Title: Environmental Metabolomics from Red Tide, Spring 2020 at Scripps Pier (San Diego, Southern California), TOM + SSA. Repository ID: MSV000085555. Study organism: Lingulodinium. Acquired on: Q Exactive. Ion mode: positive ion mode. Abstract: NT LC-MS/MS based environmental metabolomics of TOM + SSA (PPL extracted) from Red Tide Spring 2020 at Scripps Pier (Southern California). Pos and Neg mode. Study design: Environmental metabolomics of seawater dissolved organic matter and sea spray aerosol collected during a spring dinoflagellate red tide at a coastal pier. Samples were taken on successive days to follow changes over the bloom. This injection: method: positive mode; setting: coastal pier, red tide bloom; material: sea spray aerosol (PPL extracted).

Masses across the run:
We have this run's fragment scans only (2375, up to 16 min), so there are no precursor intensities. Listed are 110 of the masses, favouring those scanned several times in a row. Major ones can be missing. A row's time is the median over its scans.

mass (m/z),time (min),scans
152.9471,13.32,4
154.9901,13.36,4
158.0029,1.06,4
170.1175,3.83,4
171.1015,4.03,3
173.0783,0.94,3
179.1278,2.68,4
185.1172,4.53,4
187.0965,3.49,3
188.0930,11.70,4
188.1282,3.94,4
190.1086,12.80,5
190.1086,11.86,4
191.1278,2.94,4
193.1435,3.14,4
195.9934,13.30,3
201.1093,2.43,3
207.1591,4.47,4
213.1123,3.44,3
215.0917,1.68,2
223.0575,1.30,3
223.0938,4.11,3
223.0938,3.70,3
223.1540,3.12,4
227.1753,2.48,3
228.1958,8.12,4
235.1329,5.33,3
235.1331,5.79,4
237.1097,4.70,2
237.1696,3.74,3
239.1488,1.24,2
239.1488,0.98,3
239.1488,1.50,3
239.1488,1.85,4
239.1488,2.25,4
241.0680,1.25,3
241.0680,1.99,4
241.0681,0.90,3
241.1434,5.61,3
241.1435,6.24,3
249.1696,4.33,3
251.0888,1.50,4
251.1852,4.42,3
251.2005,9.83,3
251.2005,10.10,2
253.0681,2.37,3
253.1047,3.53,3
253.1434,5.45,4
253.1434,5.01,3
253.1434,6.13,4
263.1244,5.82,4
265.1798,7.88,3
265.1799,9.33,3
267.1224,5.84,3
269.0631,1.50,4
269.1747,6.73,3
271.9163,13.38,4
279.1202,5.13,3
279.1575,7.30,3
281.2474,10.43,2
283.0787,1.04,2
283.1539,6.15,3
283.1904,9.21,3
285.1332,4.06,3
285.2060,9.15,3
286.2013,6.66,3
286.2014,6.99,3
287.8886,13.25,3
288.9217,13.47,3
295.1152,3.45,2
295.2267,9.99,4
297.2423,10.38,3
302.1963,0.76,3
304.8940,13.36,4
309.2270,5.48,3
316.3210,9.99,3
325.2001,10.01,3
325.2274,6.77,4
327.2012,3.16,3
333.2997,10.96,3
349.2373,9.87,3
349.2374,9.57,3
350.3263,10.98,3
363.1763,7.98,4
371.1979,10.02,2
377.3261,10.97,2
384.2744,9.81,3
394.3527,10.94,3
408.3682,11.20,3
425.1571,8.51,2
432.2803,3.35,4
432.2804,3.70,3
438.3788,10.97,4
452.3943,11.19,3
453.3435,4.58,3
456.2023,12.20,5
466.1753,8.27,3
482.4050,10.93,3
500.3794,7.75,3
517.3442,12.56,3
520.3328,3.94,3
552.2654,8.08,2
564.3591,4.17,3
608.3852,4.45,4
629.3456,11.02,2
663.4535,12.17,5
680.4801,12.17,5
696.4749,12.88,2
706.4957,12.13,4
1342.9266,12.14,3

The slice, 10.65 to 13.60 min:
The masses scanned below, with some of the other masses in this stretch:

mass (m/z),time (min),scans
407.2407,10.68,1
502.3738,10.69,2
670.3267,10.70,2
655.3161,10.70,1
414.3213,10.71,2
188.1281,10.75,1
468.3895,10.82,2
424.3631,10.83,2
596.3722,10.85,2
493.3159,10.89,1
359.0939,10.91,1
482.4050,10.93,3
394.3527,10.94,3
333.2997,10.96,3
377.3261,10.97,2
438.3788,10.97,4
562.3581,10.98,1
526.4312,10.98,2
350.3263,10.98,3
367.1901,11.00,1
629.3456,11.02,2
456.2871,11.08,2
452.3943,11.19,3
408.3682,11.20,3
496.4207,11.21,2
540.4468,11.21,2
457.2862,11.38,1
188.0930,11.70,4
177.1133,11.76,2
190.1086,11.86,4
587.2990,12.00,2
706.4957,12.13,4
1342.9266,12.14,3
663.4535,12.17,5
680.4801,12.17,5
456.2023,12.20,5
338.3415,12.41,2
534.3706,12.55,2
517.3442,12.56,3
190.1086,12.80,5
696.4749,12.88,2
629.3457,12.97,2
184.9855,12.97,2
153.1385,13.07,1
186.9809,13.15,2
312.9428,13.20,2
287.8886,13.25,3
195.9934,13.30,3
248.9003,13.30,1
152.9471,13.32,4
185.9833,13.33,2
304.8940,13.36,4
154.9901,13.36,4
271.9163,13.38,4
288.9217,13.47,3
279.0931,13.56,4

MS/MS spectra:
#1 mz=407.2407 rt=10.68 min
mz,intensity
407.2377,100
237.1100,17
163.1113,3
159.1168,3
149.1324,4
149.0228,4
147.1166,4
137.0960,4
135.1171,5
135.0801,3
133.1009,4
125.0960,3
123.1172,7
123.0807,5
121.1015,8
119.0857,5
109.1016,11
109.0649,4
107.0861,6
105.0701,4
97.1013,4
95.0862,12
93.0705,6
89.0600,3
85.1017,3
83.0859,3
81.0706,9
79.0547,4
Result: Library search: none. Formula candidates: C21H36NaO6+ 0.08. By mass alone: 159.1168 C12H15+, 149.1324 C11H17+, 135.1171 C10H15+, 125.0960 C8H13O+, 123.1172 C9H15+, 119.0857 C9H11+, 109.1016 C8H13+, 109.0649 C7H9O+, 107.0861 C8H11+, 105.0701 C8H9+, 97.1013 C7H13+, 95.0862 C7H11+, 93.0705 C7H9+, 89.0600 C4H9O2+, 85.1017 C6H13+, 83.0859 C6H11+, 79.0547 C6H7+.

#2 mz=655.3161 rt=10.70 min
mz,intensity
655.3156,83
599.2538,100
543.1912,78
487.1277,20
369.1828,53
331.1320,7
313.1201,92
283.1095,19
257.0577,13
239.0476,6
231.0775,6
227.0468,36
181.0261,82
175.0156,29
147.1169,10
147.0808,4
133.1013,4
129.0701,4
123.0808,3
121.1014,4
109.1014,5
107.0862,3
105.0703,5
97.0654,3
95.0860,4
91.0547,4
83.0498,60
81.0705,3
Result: Ion formula probably C33H53O9P2+. Estimated probability 0.66.
Annotated peaks: 83.0498 C5H7O+; 95.0860 C7H11+; 105.0703 C8H9+; 109.1014 C8H13+; 129.0701 C10H9+; 147.0808 C10H11O+; 147.1169 C11H15+; 175.0156 C6H8O4P+; 181.0261 C5H10O5P+; 227.0468 C10H12O4P+; 239.0476 C11H12O4P+; 257.0577 C11H14O5P+; 283.1095 C14H20O4P+; 313.1201 C15H22O5P+; 331.1320 C15H24O6P+; 369.1828 C19H30O5P+; 543.1912 C25H37O9P2+; 599.2538 C29H45O9P2+; 655.3156 C33H53O9P2+ (precursor)
Chance of each structure for C33H52O9P2 [M+H]+: CC(C)(C)c1ccc(OP(=O)(O)OCC2(CO)COP(=O)(Oc3ccc(C(C)(C)C)cc3C(C)(C)C)OC2)c(C(C)(C)C)c1 (in silico), p=0.13; none of these, p=0.87

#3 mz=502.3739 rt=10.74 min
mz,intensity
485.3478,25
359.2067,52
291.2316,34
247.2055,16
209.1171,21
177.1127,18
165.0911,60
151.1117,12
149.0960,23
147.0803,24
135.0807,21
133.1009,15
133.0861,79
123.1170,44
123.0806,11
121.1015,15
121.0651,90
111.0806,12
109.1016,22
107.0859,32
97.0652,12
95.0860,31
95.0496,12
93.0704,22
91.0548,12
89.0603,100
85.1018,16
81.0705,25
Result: The ion is C27H52NO7+. Estimated probability 1.00. Likely class: Benzene and substituted derivatives.
Annotated peaks: 81.0705 C6H9+; 85.1018 C6H13+; 91.0548 C7H7+; 93.0704 C7H9+; 95.0496 C6H7O+; 95.0860 C7H11+; 97.0652 C6H9O+; 107.0859 C8H11+; 109.1016 C8H13+; 111.0806 C7H11O+; 121.0651 C8H9O+; 123.1170 C9H15+; 147.0803 C10H11O+; 149.0960 C10H13O+; 151.1117 C10H15O+; 165.0911 C10H13O2+; 209.1171 C12H17O3+; 247.2055 C17H27O+; 359.2067 C18H31O7+; 485.3478 C27H49O7+

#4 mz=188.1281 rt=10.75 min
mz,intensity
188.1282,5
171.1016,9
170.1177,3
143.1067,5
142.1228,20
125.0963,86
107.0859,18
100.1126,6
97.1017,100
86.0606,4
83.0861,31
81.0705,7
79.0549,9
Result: The ion is C9H18NO3+. Estimated probability 1.00.
Annotated peaks: 79.0549 C6H7+; 81.0705 C6H9+; 83.0861 C6H11+; 86.0606 C4H8NO+; 97.1017 C7H13+; 100.1126 C6H14N+; 107.0859 C8H11+; 125.0963 C8H13O+; 142.1228 C8H16NO+; 143.1067 C8H15O2+; 171.1016 C9H15O3+; 188.1282 C9H18NO3+ (precursor)

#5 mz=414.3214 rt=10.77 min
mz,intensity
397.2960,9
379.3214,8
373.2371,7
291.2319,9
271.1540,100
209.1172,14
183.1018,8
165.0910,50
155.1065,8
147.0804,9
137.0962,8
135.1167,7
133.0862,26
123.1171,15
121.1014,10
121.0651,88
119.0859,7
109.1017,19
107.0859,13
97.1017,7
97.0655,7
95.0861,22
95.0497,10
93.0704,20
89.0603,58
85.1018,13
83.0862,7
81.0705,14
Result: The ion is C23H44NO5+. Estimated probability 1.00.
Annotated peaks: 81.0705 C6H9+; 83.0862 C6H11+; 85.1018 C6H13+; 93.0704 C7H9+; 95.0497 C6H7O+; 95.0861 C7H11+; 97.0655 C6H9O+; 97.1017 C7H13+; 107.0859 C8H11+; 109.1017 C8H13+; 119.0859 C9H11+; 121.0651 C8H9O+; 123.1171 C9H15+; 135.1167 C10H15+; 147.0804 C10H11O+; 155.1065 C9H15O2+; 165.0910 C10H13O2+; 183.1018 C10H15O3+; 209.1172 C12H17O3+; 271.1540 C14H23O5+; 397.2960 C23H41O5+

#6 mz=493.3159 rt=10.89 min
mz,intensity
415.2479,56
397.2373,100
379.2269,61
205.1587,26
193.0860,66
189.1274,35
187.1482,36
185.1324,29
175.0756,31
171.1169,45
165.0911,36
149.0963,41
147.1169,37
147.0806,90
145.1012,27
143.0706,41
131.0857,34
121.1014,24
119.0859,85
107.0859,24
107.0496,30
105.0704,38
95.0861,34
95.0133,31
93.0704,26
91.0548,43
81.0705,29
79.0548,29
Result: The ion is C28H45O7+. Estimated probability 0.96.
Annotated peaks: 79.0548 C6H7+; 81.0705 C6H9+; 91.0548 C7H7+; 93.0704 C7H9+; 95.0133 C5H3O2+; 95.0861 C7H11+; 105.0704 C8H9+; 107.0496 C7H7O+; 107.0859 C8H11+; 119.0859 C9H11+; 131.0857 C10H11+; 143.0706 C7H11O3+; 145.1012 C11H13+; 147.0806 C10H11O+; 147.1169 C11H15+; 149.0963 C10H13O+; 165.0911 C10H13O2+; 171.1169 C13H15+; 175.0756 C11H11O2+; 185.1324 C14H17+; 187.1482 C14H19+; 189.1274 C13H17O+; 193.0860 C11H13O3+; 205.1587 C14H21O+; 379.2269 C25H31O3+; 397.2373 C25H33O4+; 415.2479 C25H35O5+

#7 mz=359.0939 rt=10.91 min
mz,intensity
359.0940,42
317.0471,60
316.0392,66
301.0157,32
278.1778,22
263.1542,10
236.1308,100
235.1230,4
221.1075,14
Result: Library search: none. Formula candidates: C19H22Cl2NaO+ 0.09. Precursor loses C3H6 to 317.0471.

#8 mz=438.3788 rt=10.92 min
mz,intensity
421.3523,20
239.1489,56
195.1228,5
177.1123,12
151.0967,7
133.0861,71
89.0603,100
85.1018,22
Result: Likely formula C23H48O6 ([M+NH4]+, ion C23H52NO6+). Estimated probability 0.99. Likely class: Organooxygen compounds.
Annotated peaks: 85.1018 C6H13+; 151.0967 C6H15O4+; 195.1228 C8H19O5+; 239.1489 C10H23O6+; 421.3523 C23H49O6+

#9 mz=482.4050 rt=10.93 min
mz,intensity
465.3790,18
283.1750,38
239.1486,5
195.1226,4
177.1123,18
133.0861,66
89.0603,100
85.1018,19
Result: Likely formula C25H52O7 ([M+NH4]+, ion C25H56NO7+). Estimated probability 0.99. Likely class: Organooxygen compounds.
Annotated peaks: 85.1018 C6H13+; 195.1226 C8H19O5+; 239.1486 C10H23O6+; 283.1750 C12H27O7+; 465.3790 C25H53O7+

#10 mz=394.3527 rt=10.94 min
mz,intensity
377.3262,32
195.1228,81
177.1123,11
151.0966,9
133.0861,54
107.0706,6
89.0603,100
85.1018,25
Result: Likely formula C21H44O5 ([M+NH4]+, ion C21H48NO5+). Estimated probability 0.96. Likely class: Organooxygen compounds.
Annotated peaks: 85.1018 C6H13+; 107.0706 C4H11O3+; 151.0966 C6H15O4+; 195.1228 C8H19O5+; 377.3262 C21H45O5+
Chance of each structure for C21H44O5 [M+NH4]+: 2-[2-[2-(2-tridecoxyethoxy)ethoxy]ethoxy]ethanol, CCCCCCCCCCCCCOCCOCCOCCOCCO, p=0.13; 2-[2-[2-(2-tridecan-7-yloxyethoxy)ethoxy]ethoxy]ethanol, CCCCCCC(CCCCCC)OCCOCCOCCOCCO, p=0.06; CCCCCCCCCCCC(C)OCCOCCOCCOCCO (in silico), p=0.04; none of these, p=0.77

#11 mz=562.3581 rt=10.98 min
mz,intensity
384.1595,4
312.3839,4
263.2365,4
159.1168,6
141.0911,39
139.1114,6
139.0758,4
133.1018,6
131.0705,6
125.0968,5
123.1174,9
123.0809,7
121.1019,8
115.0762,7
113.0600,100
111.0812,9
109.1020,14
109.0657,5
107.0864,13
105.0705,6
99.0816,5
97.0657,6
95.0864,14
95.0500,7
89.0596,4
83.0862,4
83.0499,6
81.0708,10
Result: Ion formula probably C28H52NO10+. Estimated probability 0.58.
Annotated peaks: 81.0708 C6H9+; 83.0499 C5H7O+; 83.0862 C6H11+; 89.0596 C4H9O2+; 95.0500 C6H7O+; 95.0864 C7H11+; 97.0657 C6H9O+; 99.0816 C6H11O+; 105.0705 C8H9+; 107.0864 C8H11+; 109.0657 C7H9O+; 109.1020 C8H13+; 111.0812 C7H11O+; 113.0600 C6H9O2+; 115.0762 C6H11O2+; 123.1174 C9H15+; 125.0968 C8H13O+; 131.0705 C6H11O3+; 139.0758 C8H11O2+; 139.1114 C9H15O+; 141.0911 C8H13O2+; 159.1168 C12H15+

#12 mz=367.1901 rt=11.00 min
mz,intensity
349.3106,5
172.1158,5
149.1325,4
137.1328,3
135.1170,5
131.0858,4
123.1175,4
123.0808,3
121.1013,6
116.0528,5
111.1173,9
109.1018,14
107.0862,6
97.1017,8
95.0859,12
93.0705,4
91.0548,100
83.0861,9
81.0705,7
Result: Ion formula probably C23H27O4+. Estimated probability 0.77.
Annotated peaks: 81.0705 C6H9+; 83.0861 C6H11+; 91.0548 C7H7+; 95.0859 C7H11+; 97.1017 C7H13+; 107.0862 C8H11+; 109.1018 C8H13+; 111.1173 C8H15+; 123.1175 C9H15+; 131.0858 C10H11+; 135.1170 C10H15+; 149.1325 C11H17+

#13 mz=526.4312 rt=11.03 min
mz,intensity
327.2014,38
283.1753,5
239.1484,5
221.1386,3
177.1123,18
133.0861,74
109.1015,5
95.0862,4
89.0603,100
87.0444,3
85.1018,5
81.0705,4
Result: Likely formula C27H56O8 ([M+NH4]+, ion C27H60NO8+). Estimated probability 0.97. Likely class: Organooxygen compounds.
Annotated peaks: 81.0705 C6H9+; 85.1018 C6H13+; 95.0862 C7H11+; 109.1015 C8H13+; 283.1753 C12H27O7+; 327.2014 C14H31O8+
Chance of each structure for C27H56O8 [M+NH4]+: CCCCCCCCCCCCCOCCOCCOCCOCCOCCOCCOCCO, p=0.19; CCCCCCCCCCCC(C)OCCOCCOCCOCCOCCOCCOCCO (in silico), p=0.10; none of these, p=0.71

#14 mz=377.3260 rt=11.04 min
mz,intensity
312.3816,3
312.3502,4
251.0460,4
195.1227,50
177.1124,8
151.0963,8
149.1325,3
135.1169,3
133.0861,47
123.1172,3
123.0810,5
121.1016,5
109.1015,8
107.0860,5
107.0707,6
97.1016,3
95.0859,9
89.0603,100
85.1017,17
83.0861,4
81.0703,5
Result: Elutes with scan 10, and together they fit one molecule, C21H44O5, as [M+NH4]+ there and [M+H]+ here. Tentatively 2-[2-[2-(2-tridecoxyethoxy)ethoxy]ethoxy]ethanol, CCCCCCCCCCCCCOCCOCCOCCOCCO or a related isomer (C21H44O5, [M+H]+). Estimated probability 0.61. Likely class: Organooxygen compounds.
Annotated peaks: 81.0703 C6H9+; 85.1017 C6H13+; 95.0859 C7H11+; 107.0707 C4H11O3+; 107.0860 C8H11+; 109.1015 C8H13+; 151.0963 C6H15O4+; 195.1227 C8H19O5+

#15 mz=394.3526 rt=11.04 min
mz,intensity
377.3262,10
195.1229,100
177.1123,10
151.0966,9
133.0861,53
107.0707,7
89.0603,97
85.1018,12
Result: Appears at about the same time as scan 14, and together they fit one molecule, C21H44O5, as [M+H]+ there and [M+NH4]+ here. The ion is then C21H48NO5+.
Annotated peaks: 85.1018 C6H13+; 107.0707 C4H11O3+; 151.0966 C6H15O4+; 195.1229 C8H19O5+; 377.3262 C21H45O5+
Chance of each structure for C21H44O5 [M+NH4]+: 2-[2-[2-(2-tridecoxyethoxy)ethoxy]ethoxy]ethanol, CCCCCCCCCCCCCOCCOCCOCCOCCO, p=0.13; 2-[2-[2-(2-tridecan-7-yloxyethoxy)ethoxy]ethoxy]ethanol, CCCCCCC(CCCCCC)OCCOCCOCCOCCO, p=0.06; CCCCCCCCCCCC(C)OCCOCCOCCOCCO (in silico), p=0.04; none of these, p=0.77

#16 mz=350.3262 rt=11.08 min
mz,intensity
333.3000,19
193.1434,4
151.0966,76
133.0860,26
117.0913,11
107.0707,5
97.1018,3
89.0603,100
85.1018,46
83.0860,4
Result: Likely formula C19H40O4 ([M+NH4]+, ion C19H44NO4+). Estimated probability 0.93. Likely class: Organooxygen compounds.
Annotated peaks: 85.1018 C6H13+; 107.0707 C4H11O3+; 117.0913 C6H13O2+; 151.0966 C6H15O4+; 193.1434 C9H21O4+; 333.3000 C19H41O4+
Chance of each structure for C19H40O4 [M+NH4]+: 2-[2-(2-tridecoxyethoxy)ethoxy]ethanol, CCCCCCCCCCCCCOCCOCCOCCO, p=0.46; 2-[2-[2-(11-methyldodecoxy)ethoxy]ethoxy]ethanol, CC(C)CCCCCCCCCCOCCOCCOCCO, p=0.05; CCCCCCCCCCCCOCCCOCCOCCO (in silico), p=0.03; none of these, p=0.46

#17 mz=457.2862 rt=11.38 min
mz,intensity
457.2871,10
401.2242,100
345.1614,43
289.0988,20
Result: Likely formula C28H41O3P ([M+H]+, ion C28H42O3P+). Estimated probability 0.71.
Annotated peaks: 289.0988 C16H18O3P+; 345.1614 C20H26O3P+; 401.2242 C24H34O3P+; 457.2871 C28H42O3P+ (precursor)
Chance of each structure for C28H41O3P [M+H]+: CC(C)(C)c1cc(C(C)(C)C)c2op(O)oc3c(C(C)(C)C)cc(C(C)(C)C)cc3c2c1, p=0.27; none of these, p=0.73

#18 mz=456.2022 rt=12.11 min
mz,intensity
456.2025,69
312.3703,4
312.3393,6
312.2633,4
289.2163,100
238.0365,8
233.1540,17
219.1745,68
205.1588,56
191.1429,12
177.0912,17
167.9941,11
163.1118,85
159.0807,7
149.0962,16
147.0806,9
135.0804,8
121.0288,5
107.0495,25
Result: Likely formula C26H33NO2S2 ([M+H]+, ion C26H34NO2S2+). Estimated probability 0.74.
Annotated peaks: 107.0495 C7H7O+; 121.0288 C7H5O2+; 147.0806 C10H11O+; 149.0962 C10H13O+; 159.0807 C11H11O+; 163.1118 C11H15O+; 167.9941 C7H6NS2+; 177.0912 C11H13O2+; 191.1429 C13H19O+; 205.1588 C14H21O+; 219.1745 C15H23O+; 233.1540 C15H21O2+; 238.0365 C11H12NOS2+; 289.2163 C19H29O2+; 456.2025 C26H34NO2S2+ (precursor)

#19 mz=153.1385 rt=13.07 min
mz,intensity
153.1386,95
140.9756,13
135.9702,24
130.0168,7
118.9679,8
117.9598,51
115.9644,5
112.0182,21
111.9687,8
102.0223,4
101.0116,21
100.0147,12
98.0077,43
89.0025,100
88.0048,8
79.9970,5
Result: Ion formula probably C9H17N2+. This spectrum alone may not be enough to confirm it. Some main peaks are unassigned, so the spectrum may be mixed.

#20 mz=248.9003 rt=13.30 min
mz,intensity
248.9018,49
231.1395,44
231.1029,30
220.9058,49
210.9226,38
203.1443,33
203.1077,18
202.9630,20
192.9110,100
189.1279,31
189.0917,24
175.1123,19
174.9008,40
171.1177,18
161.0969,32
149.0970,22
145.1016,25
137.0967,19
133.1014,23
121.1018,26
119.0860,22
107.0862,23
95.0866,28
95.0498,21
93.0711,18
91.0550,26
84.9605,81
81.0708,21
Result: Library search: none. No confident formula. Precursor loses CO to 220.9058, C2H2O3 to 174.9008.

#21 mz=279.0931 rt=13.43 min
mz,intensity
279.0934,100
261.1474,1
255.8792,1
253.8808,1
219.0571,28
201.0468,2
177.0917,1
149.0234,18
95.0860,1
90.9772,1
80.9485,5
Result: The ion is C18H16OP+.

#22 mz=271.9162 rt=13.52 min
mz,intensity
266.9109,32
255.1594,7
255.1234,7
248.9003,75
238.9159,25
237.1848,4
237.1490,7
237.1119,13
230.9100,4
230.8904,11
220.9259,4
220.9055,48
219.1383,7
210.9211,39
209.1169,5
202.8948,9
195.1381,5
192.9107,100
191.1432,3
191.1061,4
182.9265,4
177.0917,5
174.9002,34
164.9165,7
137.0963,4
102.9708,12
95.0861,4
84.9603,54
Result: Reads as inorganic or metal-containing ion. Estimated probability 0.80.

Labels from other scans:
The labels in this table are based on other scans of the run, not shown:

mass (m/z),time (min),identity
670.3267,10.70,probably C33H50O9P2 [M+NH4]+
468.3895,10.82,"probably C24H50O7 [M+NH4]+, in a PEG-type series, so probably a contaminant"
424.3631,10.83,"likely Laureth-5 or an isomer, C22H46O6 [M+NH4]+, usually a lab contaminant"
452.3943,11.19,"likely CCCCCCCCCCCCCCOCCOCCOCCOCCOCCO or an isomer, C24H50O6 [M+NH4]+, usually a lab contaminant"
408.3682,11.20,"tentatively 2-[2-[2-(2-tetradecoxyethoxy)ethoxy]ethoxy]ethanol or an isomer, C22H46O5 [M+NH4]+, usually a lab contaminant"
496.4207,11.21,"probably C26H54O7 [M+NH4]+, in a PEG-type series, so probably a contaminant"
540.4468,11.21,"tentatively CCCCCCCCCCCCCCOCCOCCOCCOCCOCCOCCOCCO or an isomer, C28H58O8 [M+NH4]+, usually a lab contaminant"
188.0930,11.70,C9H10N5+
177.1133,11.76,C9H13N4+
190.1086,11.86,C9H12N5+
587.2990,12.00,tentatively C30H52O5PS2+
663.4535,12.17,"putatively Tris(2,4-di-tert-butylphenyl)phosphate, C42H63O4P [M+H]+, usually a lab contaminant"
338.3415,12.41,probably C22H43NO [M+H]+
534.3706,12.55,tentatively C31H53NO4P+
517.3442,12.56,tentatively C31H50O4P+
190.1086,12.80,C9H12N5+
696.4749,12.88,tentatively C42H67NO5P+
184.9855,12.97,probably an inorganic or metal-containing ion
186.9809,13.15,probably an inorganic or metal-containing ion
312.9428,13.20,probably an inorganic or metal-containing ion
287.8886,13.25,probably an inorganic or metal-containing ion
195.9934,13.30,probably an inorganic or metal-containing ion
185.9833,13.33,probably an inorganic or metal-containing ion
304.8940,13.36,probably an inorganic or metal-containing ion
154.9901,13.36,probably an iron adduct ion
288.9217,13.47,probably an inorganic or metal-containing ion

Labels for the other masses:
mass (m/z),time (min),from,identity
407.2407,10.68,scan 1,not assigned
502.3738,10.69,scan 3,"C27H52NO7+, in a PEG-type series, so probably a contaminant"
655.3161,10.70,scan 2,tentatively C33H53O9P2+
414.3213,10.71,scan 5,"C23H44NO5+, in a PEG-type series, so probably a contaminant"
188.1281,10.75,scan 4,C9H18NO3+
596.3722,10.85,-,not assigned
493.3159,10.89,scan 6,C28H45O7+
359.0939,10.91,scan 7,not assigned
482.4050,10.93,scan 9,"probably C25H52O7 [M+NH4]+, in a PEG-type series, so probably a contaminant"
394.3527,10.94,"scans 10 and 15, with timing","probably [M+NH4]+ of the molecule that gives 377.3261 (C21H44O5), usually a lab contaminant"
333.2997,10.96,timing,"probably [M+H]+ of the molecule that gives 350.3263 (C19H40O4), in a PEG-type series, so probably a contaminant"
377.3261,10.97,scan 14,"tentatively 2-[2-[2-(2-tridecoxyethoxy)ethoxy]ethoxy]ethanol or an isomer, C21H44O5 [M+H]+, usually a lab contaminant"
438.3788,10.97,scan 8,"probably C23H48O6 [M+NH4]+, in a PEG-type series, so probably a contaminant"
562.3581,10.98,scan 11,tentatively C28H52NO10+
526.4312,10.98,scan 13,"probably C27H56O8 [M+NH4]+, in a PEG-type series, so probably a contaminant"
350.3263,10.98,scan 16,"probably C19H40O4 [M+NH4]+, in a PEG-type series, so probably a contaminant"
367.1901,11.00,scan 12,tentatively C23H27O4+
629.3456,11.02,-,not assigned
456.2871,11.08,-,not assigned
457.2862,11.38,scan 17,probably C28H41O3P [M+H]+
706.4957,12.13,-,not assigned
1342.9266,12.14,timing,"probably [2M+NH4]+ of the molecule that gives 663.4535 (putatively Tris(2,4-di-tert-butylphenyl)phosphate), usually a lab contaminant"
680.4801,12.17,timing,"probably [M+NH4]+ of the molecule that gives 663.4535 (putatively Tris(2,4-di-tert-butylphenyl)phosphate), usually a lab contaminant"
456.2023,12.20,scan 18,probably C26H33NO2S2 [M+H]+
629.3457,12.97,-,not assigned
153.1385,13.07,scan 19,tentatively C9H17N2+ (the spectrum may be mixed)
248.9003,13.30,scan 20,not assigned
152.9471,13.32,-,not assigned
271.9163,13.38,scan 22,probably an inorganic or metal-containing ion
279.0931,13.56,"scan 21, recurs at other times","probably C18H16OP+ (perhaps background, or a peak's tail)"

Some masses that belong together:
- At 10.97 min, 2 masses probably come from one molecule, tentatively 2-[2-[2-(2-tridecoxyethoxy)ethoxy]ethoxy]ethanol or an isomer (C21H44O5), usually a lab contaminant: 377.3261 [M+H]+ and 394.3527 [M+NH4]+.
- At 10.98 min, 2 masses probably come from one molecule, C19H40O4, in a PEG-type series, so probably a contaminant: 350.3263 [M+NH4]+ and 333.2997 [M+H]+.
- At 12.17 min, 3 masses probably come from one molecule, putatively Tris(2,4-di-tert-butylphenyl)phosphate (C42H63O4P), usually a lab contaminant: 663.4535 [M+H]+, 680.4801 [M+NH4]+ and 1342.9266 [2M+NH4]+.